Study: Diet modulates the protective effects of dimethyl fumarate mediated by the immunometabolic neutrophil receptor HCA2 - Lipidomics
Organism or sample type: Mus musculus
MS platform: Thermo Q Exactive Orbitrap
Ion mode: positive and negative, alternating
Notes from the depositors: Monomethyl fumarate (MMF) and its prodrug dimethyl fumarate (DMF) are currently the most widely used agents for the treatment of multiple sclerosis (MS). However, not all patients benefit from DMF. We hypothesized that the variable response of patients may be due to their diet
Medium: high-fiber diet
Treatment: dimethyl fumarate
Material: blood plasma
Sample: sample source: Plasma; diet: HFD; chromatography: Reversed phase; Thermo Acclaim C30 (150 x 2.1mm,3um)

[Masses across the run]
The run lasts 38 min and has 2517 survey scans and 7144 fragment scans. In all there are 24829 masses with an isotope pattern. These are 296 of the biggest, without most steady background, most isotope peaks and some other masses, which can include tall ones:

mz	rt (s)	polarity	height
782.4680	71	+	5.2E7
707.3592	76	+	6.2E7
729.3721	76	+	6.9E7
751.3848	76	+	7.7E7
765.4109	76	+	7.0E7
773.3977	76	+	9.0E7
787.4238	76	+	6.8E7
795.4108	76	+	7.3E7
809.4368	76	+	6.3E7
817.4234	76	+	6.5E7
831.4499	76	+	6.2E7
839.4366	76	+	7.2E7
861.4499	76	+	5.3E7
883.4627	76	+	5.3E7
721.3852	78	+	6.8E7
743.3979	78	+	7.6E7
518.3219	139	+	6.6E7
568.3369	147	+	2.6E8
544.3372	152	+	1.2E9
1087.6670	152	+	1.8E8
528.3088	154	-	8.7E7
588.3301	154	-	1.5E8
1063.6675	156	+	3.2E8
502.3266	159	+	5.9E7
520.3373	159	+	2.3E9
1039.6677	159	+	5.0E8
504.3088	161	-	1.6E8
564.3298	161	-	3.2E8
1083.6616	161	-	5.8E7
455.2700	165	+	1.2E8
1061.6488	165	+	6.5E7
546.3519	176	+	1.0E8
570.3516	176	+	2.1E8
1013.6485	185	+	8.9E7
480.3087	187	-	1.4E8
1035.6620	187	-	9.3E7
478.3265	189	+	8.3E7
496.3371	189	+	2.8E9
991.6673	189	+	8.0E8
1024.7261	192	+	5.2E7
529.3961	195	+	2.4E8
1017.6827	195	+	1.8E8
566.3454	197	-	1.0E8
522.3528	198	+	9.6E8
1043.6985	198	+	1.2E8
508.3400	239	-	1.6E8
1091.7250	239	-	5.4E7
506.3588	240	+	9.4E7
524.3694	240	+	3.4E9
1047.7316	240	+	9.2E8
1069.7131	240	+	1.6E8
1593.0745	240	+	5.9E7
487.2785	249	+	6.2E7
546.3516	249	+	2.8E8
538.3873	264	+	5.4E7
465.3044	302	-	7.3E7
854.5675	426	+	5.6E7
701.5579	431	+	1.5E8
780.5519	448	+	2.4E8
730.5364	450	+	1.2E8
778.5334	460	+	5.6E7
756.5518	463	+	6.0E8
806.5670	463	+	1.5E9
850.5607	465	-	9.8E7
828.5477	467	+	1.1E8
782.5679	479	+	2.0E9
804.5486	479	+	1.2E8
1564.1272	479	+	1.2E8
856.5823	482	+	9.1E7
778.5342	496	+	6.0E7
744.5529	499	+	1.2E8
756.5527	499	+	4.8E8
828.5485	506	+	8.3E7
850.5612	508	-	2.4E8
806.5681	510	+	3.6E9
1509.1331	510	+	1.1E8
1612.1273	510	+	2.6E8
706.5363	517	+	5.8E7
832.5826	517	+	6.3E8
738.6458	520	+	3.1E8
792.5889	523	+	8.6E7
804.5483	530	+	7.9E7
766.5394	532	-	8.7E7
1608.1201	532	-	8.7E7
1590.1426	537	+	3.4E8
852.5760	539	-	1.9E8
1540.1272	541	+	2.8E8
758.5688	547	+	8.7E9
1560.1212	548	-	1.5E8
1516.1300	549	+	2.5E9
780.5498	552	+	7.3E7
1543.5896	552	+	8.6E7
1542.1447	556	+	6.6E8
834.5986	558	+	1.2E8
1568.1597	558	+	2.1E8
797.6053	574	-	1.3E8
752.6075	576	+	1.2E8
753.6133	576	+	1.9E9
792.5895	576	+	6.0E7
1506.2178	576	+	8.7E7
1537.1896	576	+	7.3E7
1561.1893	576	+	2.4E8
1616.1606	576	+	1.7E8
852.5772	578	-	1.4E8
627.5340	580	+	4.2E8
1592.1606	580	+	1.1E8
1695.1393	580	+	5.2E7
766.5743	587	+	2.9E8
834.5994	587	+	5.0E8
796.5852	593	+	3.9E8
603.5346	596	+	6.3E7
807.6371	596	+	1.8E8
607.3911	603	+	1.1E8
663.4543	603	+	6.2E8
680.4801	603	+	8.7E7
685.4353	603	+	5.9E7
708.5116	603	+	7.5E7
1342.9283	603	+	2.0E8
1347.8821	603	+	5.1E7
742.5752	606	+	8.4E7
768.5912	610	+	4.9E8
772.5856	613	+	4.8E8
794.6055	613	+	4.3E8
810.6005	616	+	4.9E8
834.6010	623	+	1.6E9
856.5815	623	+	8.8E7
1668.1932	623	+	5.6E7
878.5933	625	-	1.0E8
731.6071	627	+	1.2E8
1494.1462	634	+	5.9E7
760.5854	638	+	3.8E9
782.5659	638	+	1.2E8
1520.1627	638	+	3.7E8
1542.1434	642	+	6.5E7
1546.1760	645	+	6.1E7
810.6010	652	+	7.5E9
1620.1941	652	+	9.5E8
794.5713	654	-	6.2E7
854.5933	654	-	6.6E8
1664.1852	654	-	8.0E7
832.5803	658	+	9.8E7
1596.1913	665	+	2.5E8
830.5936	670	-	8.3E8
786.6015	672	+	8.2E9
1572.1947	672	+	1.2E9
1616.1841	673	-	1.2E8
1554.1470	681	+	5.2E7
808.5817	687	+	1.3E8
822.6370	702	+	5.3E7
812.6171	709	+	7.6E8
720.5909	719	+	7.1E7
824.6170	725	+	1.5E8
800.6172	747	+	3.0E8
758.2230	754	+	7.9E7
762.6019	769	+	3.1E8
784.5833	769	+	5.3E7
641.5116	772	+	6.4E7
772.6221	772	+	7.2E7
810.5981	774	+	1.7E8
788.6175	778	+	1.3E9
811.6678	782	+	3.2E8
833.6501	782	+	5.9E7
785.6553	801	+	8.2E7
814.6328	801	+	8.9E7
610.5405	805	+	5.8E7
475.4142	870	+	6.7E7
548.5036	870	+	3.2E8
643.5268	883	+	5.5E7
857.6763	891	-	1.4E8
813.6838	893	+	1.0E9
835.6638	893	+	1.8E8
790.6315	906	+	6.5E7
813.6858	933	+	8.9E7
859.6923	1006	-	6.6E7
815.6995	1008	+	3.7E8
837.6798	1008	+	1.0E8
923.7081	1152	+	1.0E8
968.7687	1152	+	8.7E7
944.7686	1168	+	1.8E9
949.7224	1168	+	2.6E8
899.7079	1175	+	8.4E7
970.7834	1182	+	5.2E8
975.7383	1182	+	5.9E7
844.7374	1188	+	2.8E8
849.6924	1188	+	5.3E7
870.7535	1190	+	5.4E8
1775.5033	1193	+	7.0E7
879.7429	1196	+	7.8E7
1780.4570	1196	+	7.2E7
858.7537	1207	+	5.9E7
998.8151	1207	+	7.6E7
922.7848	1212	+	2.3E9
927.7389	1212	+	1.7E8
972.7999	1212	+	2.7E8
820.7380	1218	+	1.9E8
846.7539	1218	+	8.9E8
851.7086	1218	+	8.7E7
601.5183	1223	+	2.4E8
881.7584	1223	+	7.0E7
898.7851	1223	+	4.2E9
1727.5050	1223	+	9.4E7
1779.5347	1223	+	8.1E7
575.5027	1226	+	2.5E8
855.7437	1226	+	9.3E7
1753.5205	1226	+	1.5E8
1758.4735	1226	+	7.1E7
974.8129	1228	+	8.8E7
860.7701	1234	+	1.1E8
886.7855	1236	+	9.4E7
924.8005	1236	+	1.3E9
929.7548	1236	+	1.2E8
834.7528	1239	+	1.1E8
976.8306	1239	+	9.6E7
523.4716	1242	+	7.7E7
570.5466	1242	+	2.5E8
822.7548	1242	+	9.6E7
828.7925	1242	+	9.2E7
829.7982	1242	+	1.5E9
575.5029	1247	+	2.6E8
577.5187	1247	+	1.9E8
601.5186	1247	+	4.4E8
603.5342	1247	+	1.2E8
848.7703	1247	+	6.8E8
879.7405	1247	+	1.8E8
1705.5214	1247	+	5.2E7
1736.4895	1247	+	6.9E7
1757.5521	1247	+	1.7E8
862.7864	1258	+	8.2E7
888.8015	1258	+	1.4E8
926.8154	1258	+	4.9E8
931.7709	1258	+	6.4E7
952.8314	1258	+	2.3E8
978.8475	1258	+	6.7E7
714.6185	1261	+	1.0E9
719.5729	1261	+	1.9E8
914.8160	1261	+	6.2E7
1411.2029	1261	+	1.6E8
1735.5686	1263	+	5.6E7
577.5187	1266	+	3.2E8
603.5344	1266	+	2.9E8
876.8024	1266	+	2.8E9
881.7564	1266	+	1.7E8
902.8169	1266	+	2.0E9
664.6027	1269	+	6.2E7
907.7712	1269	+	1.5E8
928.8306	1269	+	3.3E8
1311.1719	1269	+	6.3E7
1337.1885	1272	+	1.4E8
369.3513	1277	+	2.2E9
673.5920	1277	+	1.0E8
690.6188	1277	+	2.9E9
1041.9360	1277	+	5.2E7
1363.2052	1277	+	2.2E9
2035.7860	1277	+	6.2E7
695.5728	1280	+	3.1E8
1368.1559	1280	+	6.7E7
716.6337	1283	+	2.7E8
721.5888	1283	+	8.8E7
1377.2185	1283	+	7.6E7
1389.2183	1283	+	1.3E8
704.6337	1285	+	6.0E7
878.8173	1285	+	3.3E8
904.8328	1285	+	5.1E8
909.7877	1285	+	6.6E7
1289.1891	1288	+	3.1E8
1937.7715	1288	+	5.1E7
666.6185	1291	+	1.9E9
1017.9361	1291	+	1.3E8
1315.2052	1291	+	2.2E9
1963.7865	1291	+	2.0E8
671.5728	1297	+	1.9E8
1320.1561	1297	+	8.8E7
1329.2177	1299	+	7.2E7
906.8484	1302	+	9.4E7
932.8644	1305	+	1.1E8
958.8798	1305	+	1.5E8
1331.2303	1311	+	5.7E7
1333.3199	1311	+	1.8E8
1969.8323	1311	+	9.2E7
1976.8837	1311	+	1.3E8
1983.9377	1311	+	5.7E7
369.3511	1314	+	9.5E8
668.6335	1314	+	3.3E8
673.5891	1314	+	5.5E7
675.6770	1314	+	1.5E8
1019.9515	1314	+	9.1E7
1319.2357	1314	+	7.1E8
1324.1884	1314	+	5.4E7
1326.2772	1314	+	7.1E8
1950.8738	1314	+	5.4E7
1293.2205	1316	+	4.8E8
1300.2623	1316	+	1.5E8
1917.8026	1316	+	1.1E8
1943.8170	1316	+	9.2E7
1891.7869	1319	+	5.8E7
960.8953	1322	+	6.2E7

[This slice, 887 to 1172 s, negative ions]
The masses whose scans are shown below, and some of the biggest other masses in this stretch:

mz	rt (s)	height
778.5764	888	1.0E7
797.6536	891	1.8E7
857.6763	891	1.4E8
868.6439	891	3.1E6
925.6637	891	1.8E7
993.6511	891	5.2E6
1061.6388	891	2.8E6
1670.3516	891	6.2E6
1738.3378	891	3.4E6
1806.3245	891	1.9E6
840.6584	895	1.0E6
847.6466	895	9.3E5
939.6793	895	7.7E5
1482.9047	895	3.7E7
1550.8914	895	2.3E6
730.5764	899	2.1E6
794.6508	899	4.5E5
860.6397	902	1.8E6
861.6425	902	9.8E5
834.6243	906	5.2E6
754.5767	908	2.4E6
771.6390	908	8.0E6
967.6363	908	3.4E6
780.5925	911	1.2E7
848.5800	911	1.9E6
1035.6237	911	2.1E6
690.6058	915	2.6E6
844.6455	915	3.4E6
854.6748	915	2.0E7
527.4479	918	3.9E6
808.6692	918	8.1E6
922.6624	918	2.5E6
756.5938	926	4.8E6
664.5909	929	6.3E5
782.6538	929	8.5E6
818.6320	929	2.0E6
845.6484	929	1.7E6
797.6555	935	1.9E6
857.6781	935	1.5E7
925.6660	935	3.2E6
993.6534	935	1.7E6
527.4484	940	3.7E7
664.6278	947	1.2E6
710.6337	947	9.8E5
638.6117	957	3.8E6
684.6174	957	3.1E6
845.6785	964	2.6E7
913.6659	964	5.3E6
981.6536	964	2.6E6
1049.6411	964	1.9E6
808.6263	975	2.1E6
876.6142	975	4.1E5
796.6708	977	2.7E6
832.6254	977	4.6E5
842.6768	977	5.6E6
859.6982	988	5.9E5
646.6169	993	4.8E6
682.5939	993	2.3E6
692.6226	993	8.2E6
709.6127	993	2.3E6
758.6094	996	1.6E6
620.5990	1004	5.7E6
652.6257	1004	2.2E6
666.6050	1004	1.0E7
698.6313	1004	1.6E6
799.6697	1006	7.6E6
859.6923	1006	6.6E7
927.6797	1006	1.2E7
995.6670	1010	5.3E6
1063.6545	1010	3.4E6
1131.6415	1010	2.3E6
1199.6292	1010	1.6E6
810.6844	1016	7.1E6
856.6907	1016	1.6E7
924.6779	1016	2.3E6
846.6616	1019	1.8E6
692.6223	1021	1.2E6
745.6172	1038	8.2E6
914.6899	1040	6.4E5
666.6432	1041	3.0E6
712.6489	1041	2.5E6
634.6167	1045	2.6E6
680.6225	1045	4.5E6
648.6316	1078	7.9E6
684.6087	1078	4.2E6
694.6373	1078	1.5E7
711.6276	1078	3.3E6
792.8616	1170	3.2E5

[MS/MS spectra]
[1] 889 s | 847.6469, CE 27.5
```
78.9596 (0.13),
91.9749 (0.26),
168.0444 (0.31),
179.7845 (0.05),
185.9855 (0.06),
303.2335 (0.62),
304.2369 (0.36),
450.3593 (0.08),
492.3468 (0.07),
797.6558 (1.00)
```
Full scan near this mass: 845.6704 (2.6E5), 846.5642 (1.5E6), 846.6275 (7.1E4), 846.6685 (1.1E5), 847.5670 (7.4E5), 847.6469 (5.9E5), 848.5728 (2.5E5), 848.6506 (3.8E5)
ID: Likely the lipid SM 42:2;O2 (C47H93N2O6P, [M+Cl]-). The spectrum may be mixed.
Fragment ions:
- 303.2335 C20H31O2-

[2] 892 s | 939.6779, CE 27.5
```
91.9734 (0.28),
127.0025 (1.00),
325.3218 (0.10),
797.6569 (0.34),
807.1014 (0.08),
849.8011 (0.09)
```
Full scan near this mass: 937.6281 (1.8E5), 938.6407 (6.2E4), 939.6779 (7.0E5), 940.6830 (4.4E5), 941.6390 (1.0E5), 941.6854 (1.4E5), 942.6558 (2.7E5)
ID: Ion formula probably C50H97N2NaO10P-. Another ion of the same compound would help confirm this.
Fragment ions:
- 127.0025 C3H4NaO4-
- 325.3218 C20H41N2O-

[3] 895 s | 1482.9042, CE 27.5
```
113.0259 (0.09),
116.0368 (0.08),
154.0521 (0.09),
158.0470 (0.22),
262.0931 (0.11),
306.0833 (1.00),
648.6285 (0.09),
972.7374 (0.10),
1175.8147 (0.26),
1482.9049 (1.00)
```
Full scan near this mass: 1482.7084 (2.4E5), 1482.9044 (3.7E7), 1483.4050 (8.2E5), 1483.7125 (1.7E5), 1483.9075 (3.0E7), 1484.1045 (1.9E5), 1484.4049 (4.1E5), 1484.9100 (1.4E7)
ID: Ion formula probably C73H132N3O27-.
Fragment ions:
- 113.0259 C5H5O3-
- 116.0368 C4H6NO3-
- 154.0521 C7H8NO3-
- 158.0470 C6H8NO4-
- 262.0931 C10H16NO7-
- 306.0833 C11H16NO9-
- 1482.9049 C73H132N3O27- precursor

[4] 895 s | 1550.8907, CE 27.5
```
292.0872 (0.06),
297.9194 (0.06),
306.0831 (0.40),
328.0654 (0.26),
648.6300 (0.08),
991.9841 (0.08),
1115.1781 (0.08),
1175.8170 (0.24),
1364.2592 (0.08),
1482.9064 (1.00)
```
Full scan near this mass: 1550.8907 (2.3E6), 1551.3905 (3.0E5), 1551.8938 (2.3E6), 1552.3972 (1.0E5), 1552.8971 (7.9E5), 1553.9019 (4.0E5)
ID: Tentatively CCCCCCCCCCCCCC=CC(O)C(COC1OC(CO)C(OC2OC(CO)C(OC3OC(CO)C(O)C(O)C3NC(C)=O)C(OC3(C(=O)O)CC(O)C(NC(=O)CO)C(C(O)C(O)CO)O3)C2O)C(O)C1O)NC(=O)CCCCCCCCCCCCCCCCCCCCCCC or a related isomer (C73H133N3O27, [M-H+HCOONa]-). Another ion of the same compound would help confirm this.

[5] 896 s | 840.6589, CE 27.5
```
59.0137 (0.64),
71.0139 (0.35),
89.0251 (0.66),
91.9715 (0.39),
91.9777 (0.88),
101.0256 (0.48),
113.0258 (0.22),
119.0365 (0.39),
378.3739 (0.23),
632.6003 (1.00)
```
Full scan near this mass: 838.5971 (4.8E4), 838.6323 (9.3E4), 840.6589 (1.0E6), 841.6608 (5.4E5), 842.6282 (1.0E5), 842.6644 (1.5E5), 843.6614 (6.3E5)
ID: Ion formula probably C48H90NO10-.
Fragment ions:
- 59.0137 C2H3O2-
- 71.0139 C3H3O2-
- 89.0251 C3H5O3-
- 101.0256 C4H5O3-
- 113.0258 C5H5O3-
- 119.0365 C4H7O4-
- 378.3739 C25H48NO-
- 632.6003 C41H78NO3-

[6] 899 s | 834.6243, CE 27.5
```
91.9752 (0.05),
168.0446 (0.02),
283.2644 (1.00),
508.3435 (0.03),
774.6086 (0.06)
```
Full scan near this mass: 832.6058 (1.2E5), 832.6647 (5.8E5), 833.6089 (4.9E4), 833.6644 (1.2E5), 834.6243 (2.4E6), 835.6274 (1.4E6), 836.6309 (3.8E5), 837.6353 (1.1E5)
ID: Fragments are those of a phosphatidylcholine. Mass fits PC 18:0_18:0, C44H88NO8P, as [M+HCOO]-. The spectrum gives chain length, not branching or attachment site.
Fragment ions:
- 283.2644 C18H35O2-

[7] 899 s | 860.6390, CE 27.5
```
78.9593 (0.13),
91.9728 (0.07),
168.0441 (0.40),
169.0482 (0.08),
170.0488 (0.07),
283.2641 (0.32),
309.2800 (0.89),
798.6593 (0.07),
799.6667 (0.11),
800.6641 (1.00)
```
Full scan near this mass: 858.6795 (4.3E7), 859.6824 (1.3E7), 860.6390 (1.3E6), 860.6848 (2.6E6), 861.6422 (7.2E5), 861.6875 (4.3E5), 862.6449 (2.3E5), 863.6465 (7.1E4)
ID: Ion formula probably C47H91NO10P-. The spectrum may be mixed.
Fragment ions:
- 78.9593 O3P-
- 168.0441 C4H11NO4P-
- 283.2641 C18H35O2-
- 309.2800 C20H37O2-

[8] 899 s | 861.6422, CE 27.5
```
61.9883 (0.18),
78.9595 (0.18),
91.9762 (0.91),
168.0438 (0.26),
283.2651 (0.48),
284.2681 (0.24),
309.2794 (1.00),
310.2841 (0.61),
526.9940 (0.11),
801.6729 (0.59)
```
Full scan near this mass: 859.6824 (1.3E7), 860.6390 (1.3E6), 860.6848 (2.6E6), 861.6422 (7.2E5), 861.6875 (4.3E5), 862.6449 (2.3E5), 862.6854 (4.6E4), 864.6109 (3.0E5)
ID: Ion formula probably C47H91NO10P-. Class: Glycerophospholipids. What was isolated is the M+1 isotope of that ion.

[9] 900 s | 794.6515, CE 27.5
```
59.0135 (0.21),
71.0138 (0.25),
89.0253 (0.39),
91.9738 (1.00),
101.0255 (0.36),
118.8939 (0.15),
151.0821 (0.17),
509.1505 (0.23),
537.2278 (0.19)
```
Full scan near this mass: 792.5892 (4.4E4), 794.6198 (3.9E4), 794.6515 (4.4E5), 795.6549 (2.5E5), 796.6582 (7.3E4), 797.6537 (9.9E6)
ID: Ion formula probably C47H88NO8-.

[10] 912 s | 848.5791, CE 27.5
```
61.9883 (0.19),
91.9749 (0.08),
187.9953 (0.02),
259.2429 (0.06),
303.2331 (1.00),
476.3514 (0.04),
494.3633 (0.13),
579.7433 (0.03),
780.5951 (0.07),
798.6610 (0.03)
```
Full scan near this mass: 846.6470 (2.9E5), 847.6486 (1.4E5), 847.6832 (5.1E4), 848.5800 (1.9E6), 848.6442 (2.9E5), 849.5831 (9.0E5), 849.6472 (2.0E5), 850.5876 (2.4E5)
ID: The ion is C46H84NNaO9P-. Class: Glycerophospholipids. Another ion of the same compound would help confirm this.

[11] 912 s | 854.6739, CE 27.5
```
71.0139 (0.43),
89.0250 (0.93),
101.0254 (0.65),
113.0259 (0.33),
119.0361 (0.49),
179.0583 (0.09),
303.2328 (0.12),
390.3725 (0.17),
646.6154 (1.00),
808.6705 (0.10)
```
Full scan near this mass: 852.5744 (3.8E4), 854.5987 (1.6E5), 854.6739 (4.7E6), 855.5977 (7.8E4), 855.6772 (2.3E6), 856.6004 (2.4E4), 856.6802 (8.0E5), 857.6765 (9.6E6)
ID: The ion is C49H92NO10-.
Fragment ions:
- 71.0139 C3H3O2-
- 89.0250 C3H5O3-
- 101.0254 C4H5O3-
- 113.0259 C5H5O3-
- 119.0361 C4H7O4-
- 303.2328 C20H31O2-
- 390.3725 C26H48NO-
- 646.6154 C42H80NO3-
- 808.6705 C48H90NO8- (loss of CH2O2)

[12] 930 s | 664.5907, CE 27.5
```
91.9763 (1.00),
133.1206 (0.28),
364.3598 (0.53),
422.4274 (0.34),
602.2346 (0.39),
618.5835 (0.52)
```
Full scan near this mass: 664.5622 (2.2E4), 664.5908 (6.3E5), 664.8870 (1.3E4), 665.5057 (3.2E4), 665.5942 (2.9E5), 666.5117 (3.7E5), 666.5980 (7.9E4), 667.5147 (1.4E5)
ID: The ion is C41H78NO5-.
Fragment ions:
- 364.3598 C24H46NO-
- 618.5835 C40H76NO3- (loss of CH2O2)

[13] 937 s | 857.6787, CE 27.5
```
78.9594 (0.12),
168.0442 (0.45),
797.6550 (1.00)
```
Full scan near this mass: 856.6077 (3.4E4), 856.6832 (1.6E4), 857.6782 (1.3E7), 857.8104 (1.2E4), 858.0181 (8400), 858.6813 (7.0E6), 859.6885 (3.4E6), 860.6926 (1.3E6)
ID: [M+HCOO]- of SM 42:2;O2, C47H93N2O6P.
Fragment ions:
- 78.9594 O3P-
- 168.0442 C4H11NO4P-
- 797.6550 C46H90N2O6P- (loss of C2H4O2)

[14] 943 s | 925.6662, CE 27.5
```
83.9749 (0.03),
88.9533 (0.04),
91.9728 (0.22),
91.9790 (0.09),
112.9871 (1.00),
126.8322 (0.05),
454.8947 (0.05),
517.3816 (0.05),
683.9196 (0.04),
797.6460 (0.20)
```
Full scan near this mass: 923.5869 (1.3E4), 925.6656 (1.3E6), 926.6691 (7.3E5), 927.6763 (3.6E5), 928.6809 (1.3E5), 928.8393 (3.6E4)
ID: Comes out with scan 13, and together they fit one molecule, C47H93N2O6P, as [M+HCOO]- there and [M+HCOO+HCOONa]- here. The ion is then C49H95N2NaO10P-.

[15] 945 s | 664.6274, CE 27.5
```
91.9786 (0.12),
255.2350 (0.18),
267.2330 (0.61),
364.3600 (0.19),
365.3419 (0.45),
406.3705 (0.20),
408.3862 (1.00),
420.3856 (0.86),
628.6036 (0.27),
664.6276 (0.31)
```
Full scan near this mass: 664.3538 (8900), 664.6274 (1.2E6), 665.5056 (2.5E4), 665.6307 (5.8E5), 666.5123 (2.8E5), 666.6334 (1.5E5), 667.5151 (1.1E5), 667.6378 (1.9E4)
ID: Tentatively the lipid Cer 42:1;O3 (C42H83NO4, [M-H]-).
Fragment ions:
- 255.2350 C16H31O2-
- 267.2330 C17H31O2-
- 364.3600 C24H46NO-
- 365.3419 C24H45O2-
- 406.3705 C26H48NO2-
- 408.3862 C26H50NO2-
- 420.3856 C27H50NO2-
- 628.6036 C42H78NO2- (loss of 2 H2O)
- 664.6276 C42H82NO4- precursor

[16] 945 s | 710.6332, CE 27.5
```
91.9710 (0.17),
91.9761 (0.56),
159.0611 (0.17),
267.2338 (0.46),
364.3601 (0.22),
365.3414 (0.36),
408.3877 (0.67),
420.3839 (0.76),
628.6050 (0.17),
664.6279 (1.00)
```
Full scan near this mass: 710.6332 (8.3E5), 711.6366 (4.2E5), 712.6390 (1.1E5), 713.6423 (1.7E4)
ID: Comes out with scan 15, and together they fit one molecule, C42H83NO4, as [M-H]- there and [M+HCOO]- here. That would make the ion C43H84NO6-.
Fragment ions:
- 267.2338 C17H31O2-
- 364.3601 C24H46NO-
- 365.3414 C24H45O2-
- 408.3877 C26H50NO2-
- 420.3839 C27H50NO2-
- 628.6050 C42H78NO2-
- 664.6279 C42H82NO4- (loss of CH2O2)

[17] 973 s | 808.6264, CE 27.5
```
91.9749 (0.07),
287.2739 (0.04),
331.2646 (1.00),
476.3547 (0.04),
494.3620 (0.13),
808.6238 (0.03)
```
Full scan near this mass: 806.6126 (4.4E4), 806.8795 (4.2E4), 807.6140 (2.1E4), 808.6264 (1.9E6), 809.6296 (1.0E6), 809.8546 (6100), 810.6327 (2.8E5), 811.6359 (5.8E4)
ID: Tentatively the lipid PE O-42:4 (C47H88NO7P, [M-H]-).
Fragment ions:
- 331.2646 C22H35O2-
- 476.3547 C25H51NO5P-
- 494.3620 C25H53NO6P-
- 808.6238 C47H87NO7P- precursor

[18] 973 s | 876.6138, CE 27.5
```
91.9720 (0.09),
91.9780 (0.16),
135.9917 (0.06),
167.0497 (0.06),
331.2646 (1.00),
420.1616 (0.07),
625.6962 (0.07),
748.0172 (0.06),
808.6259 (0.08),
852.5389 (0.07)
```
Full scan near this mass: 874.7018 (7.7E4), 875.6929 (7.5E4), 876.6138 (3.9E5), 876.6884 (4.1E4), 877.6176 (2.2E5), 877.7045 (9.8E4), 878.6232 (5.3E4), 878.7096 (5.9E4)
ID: Elutes with scan 17, and together they fit one molecule, C47H88NO7P, as [M-H]- there and [M-H+HCOONa]- here. Tentatively the lipid PE O-42:4 (C47H88NO7P, [M-H+HCOONa]-). Another ion of the same compound would help confirm this.

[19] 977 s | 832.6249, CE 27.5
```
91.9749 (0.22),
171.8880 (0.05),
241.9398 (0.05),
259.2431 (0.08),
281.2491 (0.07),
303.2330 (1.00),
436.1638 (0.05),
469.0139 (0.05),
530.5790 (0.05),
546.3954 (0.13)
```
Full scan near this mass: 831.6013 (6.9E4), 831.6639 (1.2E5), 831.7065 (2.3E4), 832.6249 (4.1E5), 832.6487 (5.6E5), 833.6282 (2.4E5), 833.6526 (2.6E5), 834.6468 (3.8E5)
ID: Ion C49H87NO7P-, likely [M-H]- of C49H88NO7P; structure open.
Fragment ions:
- 259.2431 C19H31-
- 281.2491 C18H33O2-
- 303.2330 C20H31O2-
- 546.3954 C29H57NO6P-

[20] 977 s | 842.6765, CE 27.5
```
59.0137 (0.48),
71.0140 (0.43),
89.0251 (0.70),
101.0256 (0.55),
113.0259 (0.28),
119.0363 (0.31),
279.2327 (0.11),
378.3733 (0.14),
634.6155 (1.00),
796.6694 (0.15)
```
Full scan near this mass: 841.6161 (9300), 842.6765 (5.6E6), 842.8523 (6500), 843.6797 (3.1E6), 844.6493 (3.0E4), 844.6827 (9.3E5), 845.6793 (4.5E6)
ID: The ion is C48H92NO10-.
Fragment ions:
- 59.0137 C2H3O2-
- 71.0140 C3H3O2-
- 89.0251 C3H5O3-
- 101.0256 C4H5O3-
- 113.0259 C5H5O3-
- 119.0363 C4H7O4-
- 279.2327 C18H31O2-
- 378.3733 C25H48NO-
- 634.6155 C41H80NO3-
- 796.6694 C47H90NO8- (loss of CH2O2)

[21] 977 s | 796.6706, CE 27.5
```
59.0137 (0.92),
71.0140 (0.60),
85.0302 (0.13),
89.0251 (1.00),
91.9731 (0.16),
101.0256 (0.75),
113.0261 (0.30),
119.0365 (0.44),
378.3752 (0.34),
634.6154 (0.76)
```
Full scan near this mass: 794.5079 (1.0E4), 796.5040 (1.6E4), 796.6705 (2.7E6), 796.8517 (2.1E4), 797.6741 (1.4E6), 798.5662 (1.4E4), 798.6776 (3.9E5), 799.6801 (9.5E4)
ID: Comes out with scan 20, which has this ion among its fragments, so it may be a piece broken off in the ion source. Going by this scan only: Ion C47H90NO8-, likely [M-H]- of C47H91NO8; structure open.
Fragment ions:
- 59.0137 C2H3O2-
- 71.0140 C3H3O2-
- 85.0302 C4H5O2-
- 89.0251 C3H5O3-
- 101.0256 C4H5O3-
- 113.0261 C5H5O3-
- 119.0365 C4H7O4-
- 378.3752 C25H48NO-
- 634.6154 C41H80NO3-

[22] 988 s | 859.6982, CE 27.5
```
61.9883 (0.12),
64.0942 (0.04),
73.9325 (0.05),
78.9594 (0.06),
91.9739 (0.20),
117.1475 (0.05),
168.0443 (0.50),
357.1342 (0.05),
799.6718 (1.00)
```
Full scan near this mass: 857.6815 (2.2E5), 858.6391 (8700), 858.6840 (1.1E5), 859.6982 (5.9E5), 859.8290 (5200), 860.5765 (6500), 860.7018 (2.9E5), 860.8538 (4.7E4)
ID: The ion is C48H96N2O8P-.
Fragment ions:
- 78.9594 O3P-
- 168.0443 C4H11NO4P-
- 799.6718 C46H92N2O6P- (loss of C2H4O2)

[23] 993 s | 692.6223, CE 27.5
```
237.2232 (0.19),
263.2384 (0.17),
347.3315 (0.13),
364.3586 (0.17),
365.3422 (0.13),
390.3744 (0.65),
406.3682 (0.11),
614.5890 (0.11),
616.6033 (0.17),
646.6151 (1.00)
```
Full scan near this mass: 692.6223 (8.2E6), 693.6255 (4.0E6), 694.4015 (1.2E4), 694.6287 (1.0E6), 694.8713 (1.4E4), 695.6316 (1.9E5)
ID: The ion is C43H82NO5-.
Fragment ions:
- 237.2232 C16H29O-
- 263.2384 C18H31O-
- 347.3315 C24H43O-
- 364.3586 C24H46NO-
- 365.3422 C24H45O2-
- 390.3744 C26H48NO-
- 406.3682 C26H48NO2-
- 614.5890 C41H76NO2- (loss of C2H6O3)
- 616.6033 C41H78NO2- (loss of C2H4O3)
- 646.6151 C42H80NO3- (loss of CH2O2)

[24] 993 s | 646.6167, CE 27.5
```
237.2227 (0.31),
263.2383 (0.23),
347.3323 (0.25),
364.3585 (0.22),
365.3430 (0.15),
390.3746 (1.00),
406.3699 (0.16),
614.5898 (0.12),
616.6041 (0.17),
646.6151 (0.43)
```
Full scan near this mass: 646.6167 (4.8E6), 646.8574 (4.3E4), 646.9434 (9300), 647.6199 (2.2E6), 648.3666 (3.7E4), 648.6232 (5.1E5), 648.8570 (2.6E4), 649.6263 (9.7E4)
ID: Elutes with scan 23, and the two masses fit one molecule, C42H81NO3, as [M+HCOO]- there and [M-H]- here. So this ion is probably C42H80NO3-.
Fragment ions:
- 237.2227 C16H29O-
- 263.2383 C18H31O-
- 347.3323 C24H43O-
- 364.3585 C24H46NO-
- 365.3430 C24H45O2-
- 390.3746 C26H48NO-
- 406.3699 C26H48NO2-
- 614.5898 C41H76NO2- (loss of CH4O)
- 616.6041 C41H78NO2- (loss of CH2O)
- 646.6151 C42H80NO3- precursor

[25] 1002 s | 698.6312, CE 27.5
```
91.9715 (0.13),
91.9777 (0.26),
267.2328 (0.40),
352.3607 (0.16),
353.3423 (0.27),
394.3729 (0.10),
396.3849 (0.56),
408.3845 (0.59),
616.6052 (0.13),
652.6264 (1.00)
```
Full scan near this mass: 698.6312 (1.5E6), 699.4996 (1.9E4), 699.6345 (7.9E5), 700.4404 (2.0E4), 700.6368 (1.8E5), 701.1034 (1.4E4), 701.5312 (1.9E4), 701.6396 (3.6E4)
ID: The ion is C42H84NO6-. Class: Sphingolipids.
Fragment ions:
- 267.2328 C17H31O2-
- 352.3607 C23H46NO-
- 353.3423 C23H45O2-
- 394.3729 C25H48NO2-
- 396.3849 C25H50NO2-
- 408.3845 C26H50NO2-
- 616.6052 C41H78NO2-
- 652.6264 C41H82NO4- (loss of CH2O2)

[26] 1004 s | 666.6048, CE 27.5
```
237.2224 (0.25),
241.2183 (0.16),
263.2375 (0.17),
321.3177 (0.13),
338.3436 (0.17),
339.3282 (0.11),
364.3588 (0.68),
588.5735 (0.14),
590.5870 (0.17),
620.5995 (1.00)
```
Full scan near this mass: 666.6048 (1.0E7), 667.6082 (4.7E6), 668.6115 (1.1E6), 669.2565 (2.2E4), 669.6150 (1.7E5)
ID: The ion is C41H80NO5-. Class: Sphingolipids.
Fragment ions:
- 237.2224 C16H29O-
- 241.2183 C15H29O2-
- 263.2375 C18H31O-
- 321.3177 C22H41O-
- 338.3436 C22H44NO-
- 339.3282 C22H43O2-
- 364.3588 C24H46NO-
- 588.5735 C39H74NO2- (loss of C2H6O3)
- 590.5870 C39H76NO2- (loss of C2H4O3)
- 620.5995 C40H78NO3- (loss of CH2O2)

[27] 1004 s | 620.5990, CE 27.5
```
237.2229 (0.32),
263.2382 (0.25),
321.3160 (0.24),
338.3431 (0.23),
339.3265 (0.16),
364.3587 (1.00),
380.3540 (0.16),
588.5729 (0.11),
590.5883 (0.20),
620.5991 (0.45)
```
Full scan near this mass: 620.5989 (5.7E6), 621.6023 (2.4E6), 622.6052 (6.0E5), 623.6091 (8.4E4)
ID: Elutes with scan 26, whose fragments include this mass, so it may be a piece broken off in the ion source. Without that clue: [M-H]- of C40H79NO3. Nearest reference: Cer 40:1;O2; the fit is partial. Only the total of carbons and double bonds is known.
Fragment ions:
- 237.2229 C16H29O-
- 263.2382 C18H31O-
- 321.3160 C22H41O-
- 338.3431 C22H44NO-
- 339.3265 C22H43O2-
- 364.3587 C24H46NO-
- 380.3540 C24H46NO2-
- 588.5729 C39H74NO2- (loss of CH4O)
- 590.5883 C39H76NO2- (loss of CH2O)
- 620.5991 C40H78NO3- precursor

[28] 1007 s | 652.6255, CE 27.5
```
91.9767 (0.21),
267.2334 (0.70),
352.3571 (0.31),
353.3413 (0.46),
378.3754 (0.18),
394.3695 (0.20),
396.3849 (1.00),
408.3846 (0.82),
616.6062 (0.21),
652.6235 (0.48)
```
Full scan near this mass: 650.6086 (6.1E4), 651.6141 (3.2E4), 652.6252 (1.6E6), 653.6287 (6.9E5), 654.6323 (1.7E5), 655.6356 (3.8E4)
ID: Elutes with scan 25, whose fragments include this mass, so it may be a piece broken off in the ion source. Going by this scan only: The ion is C41H82NO4-.
Fragment ions:
- 267.2334 C17H31O2-
- 352.3571 C23H46NO-
- 353.3413 C23H45O2-
- 378.3754 C25H48NO-
- 394.3695 C25H48NO2-
- 396.3849 C25H50NO2-
- 408.3846 C26H50NO2-
- 616.6062 C41H78NO2- (loss of 2 H2O)
- 652.6235 C41H82NO4- precursor

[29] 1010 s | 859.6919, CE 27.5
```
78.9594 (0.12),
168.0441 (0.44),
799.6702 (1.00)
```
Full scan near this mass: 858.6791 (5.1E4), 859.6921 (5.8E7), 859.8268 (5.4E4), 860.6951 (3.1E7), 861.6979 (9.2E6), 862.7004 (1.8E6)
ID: sphingomyelin; SM 42:1;O2; C47H95N2O6P; [M+HCOO]-.
Fragment ions:
- 78.9594 O3P-
- 168.0441 C4H11NO4P-
- 799.6702 C46H92N2O6P- (loss of C2H4O2)

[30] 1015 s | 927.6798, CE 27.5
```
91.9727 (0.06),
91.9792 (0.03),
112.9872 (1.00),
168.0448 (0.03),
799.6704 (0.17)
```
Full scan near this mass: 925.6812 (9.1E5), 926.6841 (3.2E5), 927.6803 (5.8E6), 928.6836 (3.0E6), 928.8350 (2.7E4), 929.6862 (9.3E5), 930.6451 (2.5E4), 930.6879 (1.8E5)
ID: Elutes with scan 29, and the two masses fit one molecule, C47H95N2O6P, as [M+HCOO]- there and [M+HCOO+HCOONa]- here. That would make the ion C49H97N2NaO10P-.

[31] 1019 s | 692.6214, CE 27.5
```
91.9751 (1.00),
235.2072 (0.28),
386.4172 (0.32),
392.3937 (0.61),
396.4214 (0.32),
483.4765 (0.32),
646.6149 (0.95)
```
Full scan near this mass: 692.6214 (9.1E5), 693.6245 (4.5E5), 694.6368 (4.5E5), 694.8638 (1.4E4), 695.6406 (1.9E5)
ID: Ion formula probably C43H82NO5-.
Fragment ions:
- 235.2072 C16H27O-
- 392.3937 C26H50NO-
- 396.4214 C26H54NO-
- 483.4765 C31H63O3-
- 646.6149 C42H80NO3- (loss of CH2O2)

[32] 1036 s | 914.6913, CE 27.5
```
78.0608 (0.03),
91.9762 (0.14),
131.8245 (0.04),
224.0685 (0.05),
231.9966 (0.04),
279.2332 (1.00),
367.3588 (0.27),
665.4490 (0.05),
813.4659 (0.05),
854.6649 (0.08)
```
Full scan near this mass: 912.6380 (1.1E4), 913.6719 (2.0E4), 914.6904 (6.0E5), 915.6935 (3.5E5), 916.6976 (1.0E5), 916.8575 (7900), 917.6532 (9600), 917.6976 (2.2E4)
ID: Ion C51H97NO10P-, likely [M+HCOO]- of C50H96NO8P; structure open.
Fragment ions:
- 224.0685 C7H15NO5P-
- 279.2332 C18H31O2-
- 367.3588 C24H47O2-
- 854.6649 C49H93NO8P- (loss of C2H4O2)

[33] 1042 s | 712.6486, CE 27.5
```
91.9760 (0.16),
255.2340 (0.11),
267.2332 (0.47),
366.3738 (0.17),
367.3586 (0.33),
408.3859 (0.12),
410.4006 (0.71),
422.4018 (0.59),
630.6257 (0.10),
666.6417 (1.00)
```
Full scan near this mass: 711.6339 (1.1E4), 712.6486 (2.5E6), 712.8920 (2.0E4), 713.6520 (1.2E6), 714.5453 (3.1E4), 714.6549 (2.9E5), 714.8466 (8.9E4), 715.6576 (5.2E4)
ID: The ion is C43H86NO6-.
Fragment ions:
- 255.2340 C16H31O2-
- 267.2332 C17H31O2-
- 366.3738 C24H48NO-
- 367.3586 C24H47O2-
- 408.3859 C26H50NO2-
- 410.4006 C26H52NO2-
- 422.4018 C27H52NO2-
- 630.6257 C42H80NO2-
- 666.6417 C42H84NO4- (loss of CH2O2)

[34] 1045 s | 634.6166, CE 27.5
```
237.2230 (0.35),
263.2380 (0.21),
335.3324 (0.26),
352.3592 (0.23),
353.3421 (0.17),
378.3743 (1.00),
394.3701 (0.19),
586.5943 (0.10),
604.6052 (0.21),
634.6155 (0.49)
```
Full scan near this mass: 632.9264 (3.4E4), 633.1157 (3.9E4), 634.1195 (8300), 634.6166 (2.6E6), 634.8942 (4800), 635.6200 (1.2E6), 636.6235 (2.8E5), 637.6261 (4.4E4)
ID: Ion C41H80NO3-, likely [M-H]- of C41H81NO3; structure open.
Fragment ions:
- 237.2230 C16H29O-
- 263.2380 C18H31O-
- 335.3324 C23H43O-
- 352.3592 C23H46NO-
- 353.3421 C23H45O2-
- 378.3743 C25H48NO-
- 394.3701 C25H48NO2-
- 586.5943 C40H76NO- (loss of CH4O2)
- 604.6052 C40H78NO2- (loss of CH2O)
- 634.6155 C41H80NO3- precursor

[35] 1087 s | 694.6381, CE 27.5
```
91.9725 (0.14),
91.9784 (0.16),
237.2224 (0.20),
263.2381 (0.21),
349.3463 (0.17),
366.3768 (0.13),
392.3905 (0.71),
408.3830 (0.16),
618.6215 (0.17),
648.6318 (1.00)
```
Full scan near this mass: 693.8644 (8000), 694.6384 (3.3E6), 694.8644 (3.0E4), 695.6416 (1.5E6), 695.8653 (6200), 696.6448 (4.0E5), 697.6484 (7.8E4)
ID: The ion is C43H84NO5-.
Fragment ions:
- 237.2224 C16H29O-
- 263.2381 C18H31O-
- 349.3463 C24H45O-
- 366.3768 C24H48NO-
- 392.3905 C26H50NO-
- 408.3830 C26H50NO2-
- 618.6215 C41H80NO2- (loss of C2H4O3)
- 648.6318 C42H82NO3- (loss of CH2O2)

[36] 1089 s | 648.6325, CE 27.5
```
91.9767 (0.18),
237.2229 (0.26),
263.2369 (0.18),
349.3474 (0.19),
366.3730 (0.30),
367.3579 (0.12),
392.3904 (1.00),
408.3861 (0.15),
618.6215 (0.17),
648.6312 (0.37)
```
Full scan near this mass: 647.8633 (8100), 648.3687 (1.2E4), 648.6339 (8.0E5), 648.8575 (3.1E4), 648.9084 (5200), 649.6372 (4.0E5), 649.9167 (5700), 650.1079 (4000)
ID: Appears at about the same time as scan 35, and the two masses fit one molecule, C42H83NO3, as [M+HCOO]- there and [M-H]- here. C42H83NO3, [M-H]-: Cer 42:1;O2 or an isomer (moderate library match).
Fragment ions:
- 237.2229 C16H29O-
- 263.2369 C18H31O-
- 349.3474 C24H45O-
- 366.3730 C24H48NO-
- 367.3579 C24H47O2-
- 392.3904 C26H50NO-
- 408.3861 C26H50NO2-
- 648.6312 C42H82NO3- precursor

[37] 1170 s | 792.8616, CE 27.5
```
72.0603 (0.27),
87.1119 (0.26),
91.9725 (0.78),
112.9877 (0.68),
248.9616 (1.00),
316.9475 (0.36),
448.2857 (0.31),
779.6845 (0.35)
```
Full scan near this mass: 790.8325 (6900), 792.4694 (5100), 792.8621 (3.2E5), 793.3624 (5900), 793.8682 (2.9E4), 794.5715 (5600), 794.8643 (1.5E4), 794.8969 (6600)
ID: Reads as salt cluster ion (C12H12O24Na11-).

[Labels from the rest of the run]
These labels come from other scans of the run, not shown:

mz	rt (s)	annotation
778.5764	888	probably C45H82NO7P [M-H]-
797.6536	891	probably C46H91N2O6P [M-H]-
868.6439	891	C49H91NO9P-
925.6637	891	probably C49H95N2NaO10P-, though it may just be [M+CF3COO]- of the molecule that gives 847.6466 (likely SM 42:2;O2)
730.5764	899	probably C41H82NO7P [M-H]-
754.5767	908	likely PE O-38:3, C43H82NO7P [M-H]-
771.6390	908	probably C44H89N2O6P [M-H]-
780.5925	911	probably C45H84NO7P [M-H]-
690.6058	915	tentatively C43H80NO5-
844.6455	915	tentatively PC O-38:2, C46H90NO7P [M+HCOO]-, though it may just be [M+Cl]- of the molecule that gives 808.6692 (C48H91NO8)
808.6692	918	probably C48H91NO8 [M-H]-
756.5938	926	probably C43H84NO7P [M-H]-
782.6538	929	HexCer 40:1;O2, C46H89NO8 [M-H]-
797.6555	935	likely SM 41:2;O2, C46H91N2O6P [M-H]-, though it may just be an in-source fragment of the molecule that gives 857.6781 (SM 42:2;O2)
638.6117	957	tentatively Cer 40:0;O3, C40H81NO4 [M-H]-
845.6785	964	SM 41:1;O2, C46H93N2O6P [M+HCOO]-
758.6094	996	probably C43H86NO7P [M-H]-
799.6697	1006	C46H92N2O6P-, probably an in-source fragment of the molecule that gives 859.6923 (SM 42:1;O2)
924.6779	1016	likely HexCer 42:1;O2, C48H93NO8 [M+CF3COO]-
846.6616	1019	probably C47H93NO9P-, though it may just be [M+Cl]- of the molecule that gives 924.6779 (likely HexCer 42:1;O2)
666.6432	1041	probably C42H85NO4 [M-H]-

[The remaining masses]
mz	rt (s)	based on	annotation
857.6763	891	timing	probably [M+HCOO]- of the molecule that gives 847.6466 (likely SM 42:2;O2)
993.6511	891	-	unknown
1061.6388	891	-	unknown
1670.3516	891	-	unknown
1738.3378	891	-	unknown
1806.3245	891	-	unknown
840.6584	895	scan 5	tentatively C48H90NO10-
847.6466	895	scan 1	likely SM 42:2;O2, C47H93N2O6P [M+Cl]- (the spectrum may be mixed)
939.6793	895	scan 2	tentatively C50H97N2NaO10P-
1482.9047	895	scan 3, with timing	probably [M-H]- of the molecule that gives 1550.8914 (C73H133N3O27)
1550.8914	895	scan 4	tentatively CCCCCCCCCCCCCC=CC(O)C(COC1OC(CO)C(OC2OC(CO)C(OC3OC(CO)C(O)C(O)C3NC(C)=O)C(OC3(C(=O)O)CC(O)C(NC(=O)CO)C(C(O)C(O)CO)O3)C2O)C(O)C1O)NC(=O)CCCCCCCCCCCCCCCCCCCCCCC or an isomer, C73H133N3O27 [M-H+HCOONa]-
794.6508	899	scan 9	tentatively C47H88NO8-
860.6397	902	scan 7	tentatively C47H91NO10P- (the spectrum may be mixed)
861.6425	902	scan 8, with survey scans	probably an isotope peak of 860.6397
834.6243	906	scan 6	PC 18:0_18:0, C44H88NO8P [M+HCOO]-
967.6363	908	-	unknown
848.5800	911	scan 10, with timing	probably [M-H+HCOONa]- of the molecule that gives 780.5925 (C45H84NO7P)
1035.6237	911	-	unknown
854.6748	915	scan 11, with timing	probably [M+HCOO]- of the molecule that gives 808.6692 (C48H91NO8)
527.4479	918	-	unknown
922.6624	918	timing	probably [M+CF3COO]- of the molecule that gives 808.6692 (C48H91NO8)
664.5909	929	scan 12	C41H78NO5-
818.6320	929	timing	probably [M+Cl]- of the molecule that gives 782.6538 (HexCer 40:1;O2)
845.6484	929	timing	probably [M+NO3]- of the molecule that gives 782.6538 (HexCer 40:1;O2)
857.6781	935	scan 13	SM 42:2;O2, C47H93N2O6P [M+HCOO]-
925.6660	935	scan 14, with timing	probably [M+HCOO+HCOONa]- of the molecule that gives 857.6781 (SM 42:2;O2)
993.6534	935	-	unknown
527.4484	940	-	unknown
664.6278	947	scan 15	tentatively Cer 42:1;O3, C42H83NO4 [M-H]-
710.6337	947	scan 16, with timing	probably [M+HCOO]- of the molecule that gives 664.6278 (tentatively Cer 42:1;O3)
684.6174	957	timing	probably [M+HCOO]- of the molecule that gives 638.6117 (tentatively Cer 40:0;O3)
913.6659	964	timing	probably [M+HCOO+HCOONa]- of the molecule that gives 845.6785 (SM 41:1;O2)
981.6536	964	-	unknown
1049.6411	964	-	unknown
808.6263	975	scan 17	tentatively PE O-42:4, C47H88NO7P [M-H]-
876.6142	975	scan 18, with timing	probably [M-H+HCOONa]- of the molecule that gives 808.6263 (tentatively PE O-42:4)
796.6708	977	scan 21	probably C47H91NO8 [M-H]-
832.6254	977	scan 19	probably C49H88NO7P [M-H]-
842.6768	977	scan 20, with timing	probably [M+HCOO]- of the molecule that gives 796.6708 (C47H91NO8)
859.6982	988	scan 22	C48H96N2O8P-
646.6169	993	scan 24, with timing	probably [M-H]- of the molecule that gives 692.6226 (C42H81NO3)
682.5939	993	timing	probably [M+Cl]- of the molecule that gives 692.6226 (C42H81NO3)
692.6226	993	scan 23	C43H82NO5-, which with 646.6169, 682.5939 and 709.6127 fits [M+HCOO]- of C42H81NO3
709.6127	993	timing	probably [M+NO3]- of the molecule that gives 692.6226 (C42H81NO3)
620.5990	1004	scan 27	tentatively Cer 40:1;O2 or an isomer, C40H79NO3 [M-H]-
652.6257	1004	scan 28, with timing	C41H82NO4-, probably an in-source fragment of the molecule that gives 698.6313 (C42H84NO6-)
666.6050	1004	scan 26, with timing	probably [M+HCOO]- of the molecule that gives 620.5990 (tentatively Cer 40:1;O2 or an isomer)
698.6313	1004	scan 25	C42H84NO6-
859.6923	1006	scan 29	SM 42:1;O2, C47H95N2O6P [M+HCOO]-
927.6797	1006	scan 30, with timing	probably [M+HCOO+HCOONa]- of the molecule that gives 859.6923 (SM 42:1;O2)
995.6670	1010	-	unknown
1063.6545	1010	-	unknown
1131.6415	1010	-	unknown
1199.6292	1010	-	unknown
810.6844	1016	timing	probably [M-H]- of the molecule that gives 924.6779 (likely HexCer 42:1;O2)
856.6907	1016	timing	probably [M+HCOO]- of the molecule that gives 924.6779 (likely HexCer 42:1;O2)
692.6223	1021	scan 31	tentatively C43H82NO5-
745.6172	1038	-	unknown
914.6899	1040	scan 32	probably C50H96NO8P [M+HCOO]-
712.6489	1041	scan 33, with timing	probably [M+HCOO]- of the molecule that gives 666.6432 (C42H85NO4)
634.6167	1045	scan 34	probably C41H81NO3 [M-H]-
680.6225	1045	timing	probably [M+HCOO]- of the molecule that gives 634.6167 (C41H81NO3)
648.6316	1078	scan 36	tentatively Cer 42:1;O2 or an isomer, C42H83NO3 [M-H]-
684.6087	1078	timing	probably [M+Cl]- of the molecule that gives 648.6316 (tentatively Cer 42:1;O2 or an isomer)
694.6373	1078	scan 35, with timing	probably [M+HCOO]- of the molecule that gives 648.6316 (tentatively Cer 42:1;O2 or an isomer)
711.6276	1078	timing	probably [M+NO3]- of the molecule that gives 648.6316 (tentatively Cer 42:1;O2 or an isomer)
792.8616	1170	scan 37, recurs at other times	probably a salt cluster ion (perhaps background, or a peak's tail)

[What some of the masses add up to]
- At 895 s, 2 masses probably come from one molecule, likely SM 42:2;O2 (C47H93N2O6P): 847.6466 [M+Cl]- and 857.6763 [M+HCOO]-.
- At 895 s, 2 masses probably come from one molecule, tentatively CCCCCCCCCCCCCC=CC(O)C(COC1OC(CO)C(OC2OC(CO)C(OC3OC(CO)C(O)C(O)C3NC(C)=O)C(OC3(C(=O)O)CC(O)C(NC(=O)CO)C(C(O)C(O)CO)O3)C2O)C(O)C1O)NC(=O)CCCCCCCCCCCCCCCCCCCCCCC or an isomer (C73H133N3O27): 1550.8914 [M-H+HCOONa]- and 1482.9047 [M-H]-.
- At 911 s, 2 masses probably come from one molecule, C45H84NO7P: 780.5925 [M-H]- and 848.5800 [M-H+HCOONa]-.
- At 918 s, 3 masses probably come from one molecule, C48H91NO8: 808.6692 [M-H]-, 854.6748 [M+HCOO]- and 922.6624 [M+CF3COO]-.
- At 929 s, 3 masses probably come from one molecule, HexCer 40:1;O2 (C46H89NO8): 782.6538 [M-H]-, 818.6320 [M+Cl]- and 845.6484 [M+NO3]-.
- At 935 s, 2 masses probably come from one molecule, SM 42:2;O2 (C47H93N2O6P): 857.6781 [M+HCOO]- and 925.6660 [M+HCOO+HCOONa]-.
- At 947 s, 2 masses probably come from one molecule, tentatively Cer 42:1;O3 (C42H83NO4): 664.6278 [M-H]- and 710.6337 [M+HCOO]-.
- At 957 s, 2 masses probably come from one molecule, tentatively Cer 40:0;O3 (C40H81NO4): 638.6117 [M-H]- and 684.6174 [M+HCOO]-.
- At 964 s, 2 masses probably come from one molecule, SM 41:1;O2 (C46H93N2O6P): 845.6785 [M+HCOO]- and 913.6659 [M+HCOO+HCOONa]-.
- At 975 s, 2 masses probably come from one molecule, tentatively PE O-42:4 (C47H88NO7P): 808.6263 [M-H]- and 876.6142 [M-H+HCOONa]-.
- At 977 s, 2 masses probably come from one molecule, C47H91NO8: 796.6708 [M-H]- and 842.6768 [M+HCOO]-.
- At 993 s, 4 masses probably come from one molecule, C42H81NO3: 692.6226 [M+HCOO]-, 646.6169 [M-H]-, 682.5939 [M+Cl]- and 709.6127 [M+NO3]-.
- At 1004 s, 2 masses probably come from one molecule, tentatively Cer 40:1;O2 or an isomer (C40H79NO3): 620.5990 [M-H]- and 666.6050 [M+HCOO]-.
- At 1006 s, 3 masses probably come from one molecule, SM 42:1;O2 (C47H95N2O6P): 859.6923 [M+HCOO]-, 927.6797 [M+HCOO+HCOONa]- and 799.6697 fragment.
- At 1016 s, 3 masses probably come from one molecule, likely HexCer 42:1;O2 (C48H93NO8): 924.6779 [M+CF3COO]-, 810.6844 [M-H]- and 856.6907 [M+HCOO]-.
- At 1041 s, 2 masses probably come from one molecule, C42H85NO4: 666.6432 [M-H]- and 712.6489 [M+HCOO]-.
- At 1045 s, 2 masses probably come from one molecule, C41H81NO3: 634.6167 [M-H]- and 680.6225 [M+HCOO]-.
- At 1078 s, 4 masses probably come from one molecule, tentatively Cer 42:1;O2 or an isomer (C42H83NO3): 648.6316 [M-H]-, 694.6373 [M+HCOO]-, 684.6087 [M+Cl]- and 711.6276 [M+NO3]-.